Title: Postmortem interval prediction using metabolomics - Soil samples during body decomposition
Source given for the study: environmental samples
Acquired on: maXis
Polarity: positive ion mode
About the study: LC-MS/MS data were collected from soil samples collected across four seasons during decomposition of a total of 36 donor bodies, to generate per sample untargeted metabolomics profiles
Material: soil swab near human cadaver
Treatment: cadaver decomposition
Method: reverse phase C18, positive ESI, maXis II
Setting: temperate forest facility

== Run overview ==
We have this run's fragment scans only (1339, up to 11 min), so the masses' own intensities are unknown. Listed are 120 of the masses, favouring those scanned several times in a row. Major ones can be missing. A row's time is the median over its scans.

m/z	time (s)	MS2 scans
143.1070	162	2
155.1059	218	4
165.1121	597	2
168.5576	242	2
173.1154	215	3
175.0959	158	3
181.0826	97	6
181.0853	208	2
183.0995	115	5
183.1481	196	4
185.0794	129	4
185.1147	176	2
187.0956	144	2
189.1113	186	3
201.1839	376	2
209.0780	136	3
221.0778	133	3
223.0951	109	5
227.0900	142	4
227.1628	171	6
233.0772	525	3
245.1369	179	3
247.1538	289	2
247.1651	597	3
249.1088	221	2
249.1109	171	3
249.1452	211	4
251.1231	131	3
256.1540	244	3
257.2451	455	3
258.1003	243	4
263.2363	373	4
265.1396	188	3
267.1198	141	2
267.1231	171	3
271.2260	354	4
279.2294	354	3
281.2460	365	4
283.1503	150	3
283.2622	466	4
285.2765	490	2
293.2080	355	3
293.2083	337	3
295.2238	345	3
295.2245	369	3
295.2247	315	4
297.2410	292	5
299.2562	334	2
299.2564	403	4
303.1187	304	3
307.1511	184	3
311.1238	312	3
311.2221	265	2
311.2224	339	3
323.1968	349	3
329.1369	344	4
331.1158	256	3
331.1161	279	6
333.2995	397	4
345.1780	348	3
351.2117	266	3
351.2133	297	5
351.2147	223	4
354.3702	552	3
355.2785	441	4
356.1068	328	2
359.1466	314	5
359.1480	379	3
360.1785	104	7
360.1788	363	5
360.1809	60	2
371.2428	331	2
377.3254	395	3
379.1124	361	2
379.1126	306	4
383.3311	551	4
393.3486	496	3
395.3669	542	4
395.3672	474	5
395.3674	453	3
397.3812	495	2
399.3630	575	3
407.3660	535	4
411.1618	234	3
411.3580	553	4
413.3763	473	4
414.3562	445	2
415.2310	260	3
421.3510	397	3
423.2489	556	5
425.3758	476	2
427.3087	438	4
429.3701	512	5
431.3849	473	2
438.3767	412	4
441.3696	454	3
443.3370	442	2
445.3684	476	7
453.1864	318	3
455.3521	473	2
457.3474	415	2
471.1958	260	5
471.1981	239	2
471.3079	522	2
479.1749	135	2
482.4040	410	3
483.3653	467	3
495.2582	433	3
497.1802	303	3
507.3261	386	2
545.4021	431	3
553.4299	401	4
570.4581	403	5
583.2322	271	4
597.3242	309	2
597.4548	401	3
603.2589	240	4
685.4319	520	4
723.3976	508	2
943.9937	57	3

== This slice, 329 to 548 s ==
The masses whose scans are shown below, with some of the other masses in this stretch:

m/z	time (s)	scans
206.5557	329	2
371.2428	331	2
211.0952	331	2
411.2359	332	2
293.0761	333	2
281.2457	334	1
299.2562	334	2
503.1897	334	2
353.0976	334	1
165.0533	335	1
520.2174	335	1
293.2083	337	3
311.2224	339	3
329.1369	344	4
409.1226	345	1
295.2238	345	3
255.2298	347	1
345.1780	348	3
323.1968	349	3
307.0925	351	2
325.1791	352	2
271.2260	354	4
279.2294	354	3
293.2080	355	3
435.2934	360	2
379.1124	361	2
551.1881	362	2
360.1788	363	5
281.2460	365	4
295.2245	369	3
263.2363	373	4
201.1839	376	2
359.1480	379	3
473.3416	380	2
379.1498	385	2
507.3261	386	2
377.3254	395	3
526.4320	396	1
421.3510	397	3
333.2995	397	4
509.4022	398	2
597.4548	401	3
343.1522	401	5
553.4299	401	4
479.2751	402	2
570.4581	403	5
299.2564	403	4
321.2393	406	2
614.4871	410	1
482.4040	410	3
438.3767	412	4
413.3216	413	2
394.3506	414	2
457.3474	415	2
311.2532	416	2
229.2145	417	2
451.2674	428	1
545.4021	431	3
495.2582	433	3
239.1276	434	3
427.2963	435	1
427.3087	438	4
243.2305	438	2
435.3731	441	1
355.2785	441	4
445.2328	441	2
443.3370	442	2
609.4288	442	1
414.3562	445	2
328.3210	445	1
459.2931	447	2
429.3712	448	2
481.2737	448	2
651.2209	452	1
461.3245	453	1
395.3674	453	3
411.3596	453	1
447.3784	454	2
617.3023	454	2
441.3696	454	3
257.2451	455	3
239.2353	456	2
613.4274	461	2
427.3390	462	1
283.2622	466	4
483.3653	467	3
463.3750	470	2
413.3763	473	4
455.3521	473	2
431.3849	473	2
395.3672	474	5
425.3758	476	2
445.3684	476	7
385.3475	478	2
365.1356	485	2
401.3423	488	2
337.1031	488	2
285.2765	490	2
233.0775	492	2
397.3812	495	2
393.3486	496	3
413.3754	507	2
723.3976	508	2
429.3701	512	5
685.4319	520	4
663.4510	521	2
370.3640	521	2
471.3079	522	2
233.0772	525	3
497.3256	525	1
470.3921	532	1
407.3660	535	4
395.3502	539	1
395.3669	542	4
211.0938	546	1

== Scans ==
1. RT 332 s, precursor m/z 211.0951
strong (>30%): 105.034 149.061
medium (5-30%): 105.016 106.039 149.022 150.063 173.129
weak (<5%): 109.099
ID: Assigned product ions: 149.061 C9H9O2+, 149.022 C8H5O3+, 105.034 C7H5O+. [M+H]+ of C11H14O4, probably 2-(2-Hydroxyethoxy)ethyl benzoate, O=C(OCCOCCO)c1ccccc1. Confidence 0.75. Likely class: Benzene and substituted derivatives.
Chance of each structure for C11H14O4 [M+H]+:
- 2-(2-Hydroxyethoxy)ethyl benzoate, O=C(OCCOCCO)c1ccccc1, p=0.75
- other, p=0.25

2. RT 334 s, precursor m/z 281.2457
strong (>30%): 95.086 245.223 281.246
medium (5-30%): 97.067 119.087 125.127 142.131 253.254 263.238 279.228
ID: Fragments: 263.238 C18H31O+, 253.254 C17H33O+, 119.087 C9H11+, 95.086 C7H11+. Ion formula probably C18H33O2+.

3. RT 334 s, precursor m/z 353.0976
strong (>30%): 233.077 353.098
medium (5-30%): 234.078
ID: Ion C18H18NaO6+, likely [M+Na]+ of C18H18O6; structure open. Confidence 0.74.
Chance of each structure for C18H18O6 [M+Na]+:
- O=C(OCCOCCOC(=O)c1ccccc1O)c1ccccc1 (in silico), p=0.19
- other, p=0.81

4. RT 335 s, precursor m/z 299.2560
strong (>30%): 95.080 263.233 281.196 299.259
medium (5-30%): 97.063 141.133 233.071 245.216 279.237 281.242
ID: Ion formula probably C18H35O3+. This scan alone may not settle the call. Much of the strong signal is not assigned to this ion.

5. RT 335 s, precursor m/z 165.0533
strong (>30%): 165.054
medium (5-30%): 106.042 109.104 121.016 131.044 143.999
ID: Ion formula probably C9H9O3+. May be an in-source fragment.

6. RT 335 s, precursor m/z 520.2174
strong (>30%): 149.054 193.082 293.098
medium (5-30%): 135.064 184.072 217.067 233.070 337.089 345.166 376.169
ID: The ion is C26H34NO10+. This ion alone may not settle the call.

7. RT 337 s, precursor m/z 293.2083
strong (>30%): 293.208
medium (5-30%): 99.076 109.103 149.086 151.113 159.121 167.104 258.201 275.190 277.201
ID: Ion formula probably C18H29O3+. This scan alone may not settle the call.

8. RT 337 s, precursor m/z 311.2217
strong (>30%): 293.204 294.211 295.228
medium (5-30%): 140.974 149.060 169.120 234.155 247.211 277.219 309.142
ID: Ion formula probably C18H31O4+. This scan alone may not settle the call. Much of the strong signal is not assigned to this ion.

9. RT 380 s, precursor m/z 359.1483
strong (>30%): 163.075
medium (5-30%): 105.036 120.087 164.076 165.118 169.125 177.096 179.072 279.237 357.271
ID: Ion C20H23O6+, likely [M+H]+ of C20H22O6; structure open. This scan alone may not settle the call. Confidence 0.82.

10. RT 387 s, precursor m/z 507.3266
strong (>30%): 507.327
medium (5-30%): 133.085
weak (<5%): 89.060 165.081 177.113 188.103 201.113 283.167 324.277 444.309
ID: Small ions: 89.060 C4H9O2+. Commonly read as 89.060 (polyethylene glycol unit), though other structures fit.

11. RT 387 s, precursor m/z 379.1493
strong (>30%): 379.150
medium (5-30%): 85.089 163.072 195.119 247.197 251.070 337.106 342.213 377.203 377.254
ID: Ion formula probably C21H24NaO5+. This ion alone may not settle the call.

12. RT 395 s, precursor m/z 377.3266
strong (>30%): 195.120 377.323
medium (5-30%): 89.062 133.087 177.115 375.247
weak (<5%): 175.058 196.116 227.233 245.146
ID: Ion formula probably C21H45O5+.

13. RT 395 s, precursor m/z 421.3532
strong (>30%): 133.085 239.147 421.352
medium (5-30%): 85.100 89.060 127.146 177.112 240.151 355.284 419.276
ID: Ion C23H49O6+, likely [M+H]+ of C23H48O6; structure open. This scan alone may not settle the call. Confidence 0.89.
Chance of each structure for C23H48O6 [M+H]+:
- 2-[2-[2-[2-(2-tridecoxyethoxy)ethoxy]ethoxy]ethoxy]ethanol, CCCCCCCCCCCCCOCCOCCOCCOCCOCCO, p=0.31
- CCCCCCCOCCOCCOCCOCCOCCOCCCCCC, p=0.07
- CCCCCCCCOCCOCCOCCOCCOCCOCCCCC, p=0.03
- CCCCCCCCC(CCCC)OCCOCCOCCOCCOCCO, p=0.03
- other, p=0.56

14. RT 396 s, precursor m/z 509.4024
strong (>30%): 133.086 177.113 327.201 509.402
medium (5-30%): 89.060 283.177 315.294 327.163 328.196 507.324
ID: Fragment formulas: 327.201 C14H31O8+, 283.177 C12H27O7+. Ion formula probably C27H57O8+. Confidence 0.77.
Chance of each structure for C27H56O8 [M+H]+:
- CCCCCCCOCCOCCOCCOCCOCCOCCOCCOCCCCCC, p=0.14
- CCCCCCCCOCCOCCOCCOCCOCCOCCOCCOCCCCC, p=0.09
- CCCCCCCCCCCCCOCCOCCOCCOCCOCCOCCOCCO, p=0.06
- CCCCCCCCC(CCCC)OCCOCCOCCOCCOCCOCCOCCO, p=0.06
- CCCCCCCCCCCCC(COCCOCCOCCOCCOCCOCCO)OC, p=0.06
- other, p=0.59

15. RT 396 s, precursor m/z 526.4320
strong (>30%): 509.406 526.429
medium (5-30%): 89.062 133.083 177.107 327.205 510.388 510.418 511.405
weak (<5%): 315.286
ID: Ion formula probably C27H60NO8+. This ion alone may not settle the call.

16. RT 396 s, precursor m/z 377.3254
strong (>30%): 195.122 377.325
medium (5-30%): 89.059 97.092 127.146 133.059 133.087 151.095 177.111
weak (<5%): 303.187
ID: Assigned ions: 195.122 C8H19O5+, 151.095 C6H15O4+. Tentatively 2-[2-[2-(2-tridecoxyethoxy)ethoxy]ethoxy]ethanol, CCCCCCCCCCCCCOCCOCCOCCOCCO or a related isomer (C21H44O5, [M+H]+). Confidence 0.53. Likely class: Organooxygen compounds.

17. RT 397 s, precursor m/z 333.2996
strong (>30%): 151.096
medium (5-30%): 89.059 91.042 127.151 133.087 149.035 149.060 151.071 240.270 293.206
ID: Ion C19H41O4+, likely [M+H]+ of C19H40O4; structure open. Confidence 0.83. Likely class: Organooxygen compounds.
Chance of each structure for C19H40O4 [M+H]+:
- 2-[2-(2-tridecoxyethoxy)ethoxy]ethanol, CCCCCCCCCCCCCOCCOCCOCCO, p=0.38
- 1-[2-[2-(2-hexoxyethoxy)ethoxy]ethoxy]heptane, CCCCCCCOCCOCCOCCOCCCCCC, p=0.05
- 2-[2-(2-tridecan-6-yloxyethoxy)ethoxy]ethanol, CCCCCCCC(CCCCC)OCCOCCOCCO, p=0.03
- 2-[2-[2-(11-methyldodecoxy)ethoxy]ethoxy]ethanol, CC(C)CCCCCCCCCCOCCOCCOCCO, p=0.03
- other, p=0.51

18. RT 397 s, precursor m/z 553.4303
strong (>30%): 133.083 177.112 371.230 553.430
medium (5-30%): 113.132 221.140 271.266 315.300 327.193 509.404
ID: Ion formula probably C29H61O9+. This scan alone may not settle the call. Confidence 0.70.

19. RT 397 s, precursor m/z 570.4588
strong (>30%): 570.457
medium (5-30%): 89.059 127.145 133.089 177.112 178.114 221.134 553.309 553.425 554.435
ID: The ion is C29H64NO9+. This scan alone may not settle the call. Confidence 0.90.

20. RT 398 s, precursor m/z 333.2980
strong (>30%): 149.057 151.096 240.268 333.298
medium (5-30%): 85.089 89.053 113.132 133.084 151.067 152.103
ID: Fragment formulas: 151.096 C6H15O4+, 113.132 C8H17+. Ion formula probably C19H41O4+.

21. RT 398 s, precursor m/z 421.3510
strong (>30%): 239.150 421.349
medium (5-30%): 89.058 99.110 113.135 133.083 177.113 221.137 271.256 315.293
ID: Ion formula probably C23H49O6+. Confidence 0.60.

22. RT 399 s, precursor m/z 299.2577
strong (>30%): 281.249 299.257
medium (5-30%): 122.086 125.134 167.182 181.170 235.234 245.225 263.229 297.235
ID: Peaks explained: 281.249 C18H33O2+, 245.225 C18H29+, 125.134 C9H17+. The ion is C18H35O3+. May be an in-source fragment.

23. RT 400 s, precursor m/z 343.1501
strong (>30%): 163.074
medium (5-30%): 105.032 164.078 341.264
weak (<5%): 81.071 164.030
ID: Tentatively Di(propylene glycol) dibenzoate, CC(COCC(C)OC(=O)c1ccccc1)OC(=O)c1ccccc1 (C20H22O5, [M+H]+). Confidence 0.56. Likely class: Benzene and substituted derivatives. This scan alone may not settle the call.
Chance of each structure for C20H22O5 [M+H]+:
- Di(propylene glycol) dibenzoate, CC(COCC(C)OC(=O)c1ccccc1)OC(=O)c1ccccc1, p=0.56
- 2-(2-benzoyloxypropoxy)propyl benzoate, CC(COC(=O)c1ccccc1)OCC(C)OC(=O)c1ccccc1, p=0.10
- 3-(3-benzoyloxypropoxy)propyl benzoate, O=C(OCCCOCCCOC(=O)c1ccccc1)c1ccccc1, p=0.09
- 2-(1-benzoyloxypropan-2-yloxy)propyl benzoate, CC(COC(=O)c1ccccc1)OC(C)COC(=O)c1ccccc1, p=0.08
- other, p=0.17

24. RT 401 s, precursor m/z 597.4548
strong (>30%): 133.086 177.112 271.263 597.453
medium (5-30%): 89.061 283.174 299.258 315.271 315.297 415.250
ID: Fragments: 415.250 C18H39O10+, 271.263 C17H35O2+, 177.112 C8H17O4+, 133.086 C6H13O3+. Ion formula probably C31H65O10+. Confidence 0.83.
Chance of each structure for C31H64O10 [M+H]+:
- CCCCCCCCCCCCCOCCOCCOCCOCCOCCOCCOCCOCCOCCO, p=0.18
- CCCCCCCC(CCCCC)OCCOCCOCCOCCOCCOCCOCCOCCOCCO, p=0.10
- CC(C)CCCCCCCCCCOCCOCCOCCOCCOCCOCCOCCOCCOCCO, p=0.03
- other, p=0.69

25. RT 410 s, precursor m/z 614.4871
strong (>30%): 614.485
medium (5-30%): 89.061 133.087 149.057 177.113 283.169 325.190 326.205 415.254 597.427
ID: Small ions: 89.061 C4H9O2+. Commonly read as 89.061 (polyethylene glycol unit), though other structures fit.

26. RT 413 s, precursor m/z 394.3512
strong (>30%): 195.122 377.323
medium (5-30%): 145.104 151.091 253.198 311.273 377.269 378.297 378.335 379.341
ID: Ion C21H48NO5+, likely [M+NH4]+ of C21H44O5; structure open. Confidence 0.91. Likely class: Organooxygen compounds. This scan alone may not settle the call.
Chance of each structure for C21H44O5 [M+NH4]+:
- 2-[2-[2-(2-tridecoxyethoxy)ethoxy]ethoxy]ethanol, CCCCCCCCCCCCCOCCOCCOCCOCCO, p=0.21
- 2-[2-[2-[2-(11-methyldodecoxy)ethoxy]ethoxy]ethoxy]ethanol, CC(C)CCCCCCCCCCOCCOCCOCCOCCO, p=0.09
- CCCCCCCCCC(C)CCOCCOCCOCCOCCO (in silico), p=0.03
- other, p=0.67

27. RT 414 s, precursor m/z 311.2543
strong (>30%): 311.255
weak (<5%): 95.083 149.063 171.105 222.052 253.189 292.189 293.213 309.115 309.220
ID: The ion is C17H36NaO3+. This ion alone may not settle the call.

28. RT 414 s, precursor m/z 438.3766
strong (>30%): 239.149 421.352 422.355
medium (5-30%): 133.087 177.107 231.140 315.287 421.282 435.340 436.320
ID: Ion C23H52NO6+, likely [M+NH4]+ of C23H48O6; structure open. This scan alone may not settle the call. Confidence 0.72.
Chance of each structure for C23H48O6 [M+NH4]+:
- 2-[2-[2-[2-(2-tridecoxyethoxy)ethoxy]ethoxy]ethoxy]ethanol, CCCCCCCCCCCCCOCCOCCOCCOCCOCCO, p=0.10
- CC(C)CCCCCCCCCCOCCOCCOCCOCCOCCO, p=0.03
- other, p=0.87

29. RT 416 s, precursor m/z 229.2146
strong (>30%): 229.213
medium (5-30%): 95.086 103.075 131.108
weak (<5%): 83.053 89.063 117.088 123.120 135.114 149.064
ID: Peaks explained: 131.108 C7H15O2+, 103.075 C5H11O2+, 95.086 C7H11+. Ion C14H29O2+, likely [M+H]+ of C14H28O2; structure open.

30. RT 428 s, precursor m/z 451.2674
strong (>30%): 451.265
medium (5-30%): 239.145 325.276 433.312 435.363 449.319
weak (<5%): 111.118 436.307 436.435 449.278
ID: Ion formula probably C23H40NaO7+. This ion alone may not settle the call.

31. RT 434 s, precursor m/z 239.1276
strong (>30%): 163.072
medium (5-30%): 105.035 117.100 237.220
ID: The ion is C13H19O4+. This scan alone may not settle the call. Much of the strong signal is not assigned to this ion.

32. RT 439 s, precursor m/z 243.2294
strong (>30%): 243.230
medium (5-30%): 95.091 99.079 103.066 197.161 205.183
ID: Ion formula probably C15H31O2+. This scan alone may not settle the call.

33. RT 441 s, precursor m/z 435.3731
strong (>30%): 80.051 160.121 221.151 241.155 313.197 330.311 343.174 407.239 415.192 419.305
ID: Small ions: 80.051 C5H6N+.

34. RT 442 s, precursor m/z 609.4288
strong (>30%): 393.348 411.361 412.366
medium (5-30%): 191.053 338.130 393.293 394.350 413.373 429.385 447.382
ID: Precursor loses C6H10O5 to 447.382.

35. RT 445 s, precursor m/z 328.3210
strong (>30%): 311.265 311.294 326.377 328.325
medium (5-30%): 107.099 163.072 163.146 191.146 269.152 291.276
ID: Ion formula probably C20H42NO2+. Much of the strong signal is not assigned to this ion.

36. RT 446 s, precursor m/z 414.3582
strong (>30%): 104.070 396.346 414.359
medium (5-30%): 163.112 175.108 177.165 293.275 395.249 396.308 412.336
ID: Fragment formulas: 396.346 C24H46NO3+, 177.165 C13H21+, 163.112 C11H15O+, 104.070 C4H10NO2+. Ion formula probably C24H48NO4+.

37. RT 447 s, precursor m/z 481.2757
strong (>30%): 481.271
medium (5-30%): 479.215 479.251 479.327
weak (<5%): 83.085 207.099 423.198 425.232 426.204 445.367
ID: The ion is C24H42NaO8+. This ion alone may not settle the call.

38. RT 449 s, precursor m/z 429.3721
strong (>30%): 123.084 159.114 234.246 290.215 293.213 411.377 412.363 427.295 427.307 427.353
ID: Ion formula probably C29H49O2+. This scan alone may not settle the call. Much of the strong signal is not assigned to this ion.

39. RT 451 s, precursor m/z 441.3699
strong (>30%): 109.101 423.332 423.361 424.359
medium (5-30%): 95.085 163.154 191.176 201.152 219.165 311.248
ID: The ion is C30H49O2+. This scan alone may not settle the call. Much of the strong signal is not assigned to this ion.

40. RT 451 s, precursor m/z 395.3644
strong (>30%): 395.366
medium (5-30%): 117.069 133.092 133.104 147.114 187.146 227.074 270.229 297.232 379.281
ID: No confident match or formula.

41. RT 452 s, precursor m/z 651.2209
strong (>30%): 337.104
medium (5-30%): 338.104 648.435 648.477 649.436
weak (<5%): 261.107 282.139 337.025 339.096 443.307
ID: Fragment formulas: 339.096 C21H16NaO3+, 261.107 C13H18NaO4+. Ion formula probably C36H36NaO10+. Confidence 0.86.

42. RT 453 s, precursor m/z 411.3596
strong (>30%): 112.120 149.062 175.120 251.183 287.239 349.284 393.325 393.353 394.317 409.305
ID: Ion formula probably C29H47O+. This ion alone may not settle the call. Much of the strong signal is not assigned to this ion.

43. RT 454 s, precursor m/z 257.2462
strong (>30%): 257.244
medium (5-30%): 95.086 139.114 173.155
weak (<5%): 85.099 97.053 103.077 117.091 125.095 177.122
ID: Assigned product ions: 173.155 C10H21O2+, 95.086 C7H11+. Ion formula probably C16H33O2+.

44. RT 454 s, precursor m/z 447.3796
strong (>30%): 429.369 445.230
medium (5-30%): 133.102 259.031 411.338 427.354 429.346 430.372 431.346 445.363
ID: Ion formula probably C29H51O3+. This scan alone may not settle the call. Much of the strong signal is not assigned to this ion.

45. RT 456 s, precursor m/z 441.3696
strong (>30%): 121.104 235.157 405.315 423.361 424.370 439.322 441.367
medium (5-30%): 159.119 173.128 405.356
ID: Ion formula probably C30H49O2+. Much of the strong signal is not assigned to this ion.

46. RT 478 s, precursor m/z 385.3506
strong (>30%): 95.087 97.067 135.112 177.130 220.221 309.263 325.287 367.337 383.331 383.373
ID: Small ions: 97.067 C6H9O+, 95.087 C7H11+.

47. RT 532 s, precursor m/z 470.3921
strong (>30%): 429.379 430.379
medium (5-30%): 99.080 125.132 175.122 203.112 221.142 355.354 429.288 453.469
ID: Small ions: 125.132 C9H17+.

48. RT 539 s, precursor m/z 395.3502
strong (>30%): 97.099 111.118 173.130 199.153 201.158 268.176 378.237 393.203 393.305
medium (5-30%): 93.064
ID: Small ions: 111.118 C8H15+, 97.099 C7H13+.

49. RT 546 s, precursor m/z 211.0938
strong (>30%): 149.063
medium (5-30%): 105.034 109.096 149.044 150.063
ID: Ion formula probably C11H15O4+. This scan alone may not settle the call. Much of the strong signal is not assigned to this ion.

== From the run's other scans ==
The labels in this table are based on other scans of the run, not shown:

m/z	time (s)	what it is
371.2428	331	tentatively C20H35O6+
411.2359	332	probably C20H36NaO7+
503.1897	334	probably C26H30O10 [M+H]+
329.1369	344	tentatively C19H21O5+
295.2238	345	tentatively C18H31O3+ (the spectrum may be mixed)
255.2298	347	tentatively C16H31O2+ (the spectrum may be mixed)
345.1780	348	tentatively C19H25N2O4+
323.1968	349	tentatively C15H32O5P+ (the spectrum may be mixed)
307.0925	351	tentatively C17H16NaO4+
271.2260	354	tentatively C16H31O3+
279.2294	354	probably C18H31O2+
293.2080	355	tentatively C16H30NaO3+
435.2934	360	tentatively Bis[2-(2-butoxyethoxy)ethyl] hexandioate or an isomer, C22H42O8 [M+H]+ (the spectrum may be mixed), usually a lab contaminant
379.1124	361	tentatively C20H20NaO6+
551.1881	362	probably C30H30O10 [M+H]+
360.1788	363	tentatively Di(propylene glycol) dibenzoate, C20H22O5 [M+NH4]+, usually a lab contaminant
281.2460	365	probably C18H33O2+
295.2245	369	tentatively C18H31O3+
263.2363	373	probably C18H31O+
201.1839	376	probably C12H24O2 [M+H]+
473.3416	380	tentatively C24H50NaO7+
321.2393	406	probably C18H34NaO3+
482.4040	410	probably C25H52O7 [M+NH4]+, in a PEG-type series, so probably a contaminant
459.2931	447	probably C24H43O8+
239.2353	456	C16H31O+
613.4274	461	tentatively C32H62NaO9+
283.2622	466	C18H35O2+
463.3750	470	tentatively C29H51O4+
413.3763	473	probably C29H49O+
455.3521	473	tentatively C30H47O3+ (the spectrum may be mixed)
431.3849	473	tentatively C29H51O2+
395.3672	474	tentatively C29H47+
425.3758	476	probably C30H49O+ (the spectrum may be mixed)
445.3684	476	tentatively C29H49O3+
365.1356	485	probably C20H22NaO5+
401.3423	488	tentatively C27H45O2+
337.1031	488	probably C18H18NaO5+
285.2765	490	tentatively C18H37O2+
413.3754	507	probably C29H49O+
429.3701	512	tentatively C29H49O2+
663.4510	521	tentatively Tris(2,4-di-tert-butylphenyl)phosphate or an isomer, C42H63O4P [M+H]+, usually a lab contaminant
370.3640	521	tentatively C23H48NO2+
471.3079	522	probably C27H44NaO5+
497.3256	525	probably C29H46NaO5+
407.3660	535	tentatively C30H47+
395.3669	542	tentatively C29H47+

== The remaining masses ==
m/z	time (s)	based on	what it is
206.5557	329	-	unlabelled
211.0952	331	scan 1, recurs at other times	likely 2-(2-Hydroxyethoxy)ethyl benzoate, C11H14O4 [M+H]+, usually a lab contaminant (perhaps background, or a peak's tail)
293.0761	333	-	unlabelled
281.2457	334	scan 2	tentatively C18H33O2+
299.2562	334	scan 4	tentatively C18H35O3+ (the spectrum may be mixed)
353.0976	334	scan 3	probably C18H18O6 [M+Na]+
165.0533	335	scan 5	tentatively C9H9O3+
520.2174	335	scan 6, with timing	probably [M+NH4]+ of the molecule that gives 503.1897 (C26H30O10)
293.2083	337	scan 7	tentatively C18H29O3+
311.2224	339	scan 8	tentatively C18H31O4+ (the spectrum may be mixed)
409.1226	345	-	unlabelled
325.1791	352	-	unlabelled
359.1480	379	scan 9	probably C20H22O6 [M+H]+
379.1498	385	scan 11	tentatively C21H24NaO5+
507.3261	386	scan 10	unlabelled
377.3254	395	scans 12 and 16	tentatively 2-[2-[2-(2-tridecoxyethoxy)ethoxy]ethoxy]ethanol or an isomer, C21H44O5 [M+H]+, usually a lab contaminant
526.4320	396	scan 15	tentatively C27H60NO8+, in a PEG-type series, so probably a contaminant
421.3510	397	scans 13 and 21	probably C23H48O6 [M+H]+, in a PEG-type series, so probably a contaminant
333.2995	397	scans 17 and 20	probably C19H40O4 [M+H]+, in a PEG-type series, so probably a contaminant
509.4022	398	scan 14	tentatively C27H57O8+, in a PEG-type series, so probably a contaminant
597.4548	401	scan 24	tentatively C31H65O10+, in a PEG-type series, so probably a contaminant
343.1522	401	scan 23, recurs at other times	tentatively Di(propylene glycol) dibenzoate, C20H22O5 [M+H]+, usually a lab contaminant (perhaps background, or a peak's tail)
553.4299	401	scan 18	tentatively C29H61O9+, in a PEG-type series, so probably a contaminant
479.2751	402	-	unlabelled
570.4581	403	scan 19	probably C29H64NO9+, in a PEG-type series, so probably a contaminant
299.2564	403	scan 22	probably C18H35O3+
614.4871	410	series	probably an ethoxylated polymer, in a series 44.026 Da apart in neutral mass
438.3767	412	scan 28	probably C23H48O6 [M+NH4]+, in a PEG-type series, so probably a contaminant
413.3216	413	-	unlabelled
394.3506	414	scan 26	probably C21H44O5 [M+NH4]+, in a PEG-type series, so probably a contaminant
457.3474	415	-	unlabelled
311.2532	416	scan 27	probably C17H36NaO3+
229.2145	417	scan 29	probably C14H28O2 [M+H]+
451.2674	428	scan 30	tentatively C23H40NaO7+
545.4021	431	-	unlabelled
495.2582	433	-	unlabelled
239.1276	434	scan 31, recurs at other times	probably C13H19O4+ (the spectrum may be mixed) (perhaps background, or a peak's tail)
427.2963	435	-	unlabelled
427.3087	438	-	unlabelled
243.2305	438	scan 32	tentatively C15H31O2+
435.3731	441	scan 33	unlabelled
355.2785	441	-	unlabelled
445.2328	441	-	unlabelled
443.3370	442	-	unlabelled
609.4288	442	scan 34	unlabelled
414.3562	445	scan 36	tentatively C24H48NO4+
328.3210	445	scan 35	tentatively C20H42NO2+ (the spectrum may be mixed)
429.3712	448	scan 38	tentatively C29H49O2+ (the spectrum may be mixed)
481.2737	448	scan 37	probably C24H42NaO8+
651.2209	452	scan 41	tentatively C36H36NaO10+
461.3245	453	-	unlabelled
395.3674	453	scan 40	unlabelled
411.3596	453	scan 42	tentatively C29H47O+ (the spectrum may be mixed)
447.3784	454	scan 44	tentatively C29H51O3+ (the spectrum may be mixed)
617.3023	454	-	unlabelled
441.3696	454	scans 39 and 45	probably C30H49O2+ (the spectrum may be mixed)
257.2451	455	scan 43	tentatively C16H33O2+
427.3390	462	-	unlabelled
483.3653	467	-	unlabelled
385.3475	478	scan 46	unlabelled
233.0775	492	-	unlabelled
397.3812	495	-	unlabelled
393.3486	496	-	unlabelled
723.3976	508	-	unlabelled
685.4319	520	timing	probably [M+Na]+ of the molecule that gives 663.4510 (tentatively Tris(2,4-di-tert-butylphenyl)phosphate or an isomer), usually a lab contaminant
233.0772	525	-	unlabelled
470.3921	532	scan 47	unlabelled
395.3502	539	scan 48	unlabelled
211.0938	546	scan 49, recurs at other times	tentatively C11H15O4+ (the spectrum may be mixed) (perhaps background, or a peak's tail)

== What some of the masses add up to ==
- At 334 s, 2 masses probably come from one molecule, C26H30O10: 503.1897 [M+H]+ and 520.2174 [M+NH4]+.
- At 521 s, 2 masses probably come from one molecule, tentatively Tris(2,4-di-tert-butylphenyl)phosphate or an isomer (C42H63O4P), usually a lab contaminant: 663.4510 [M+H]+ and 685.4319 [M+Na]+.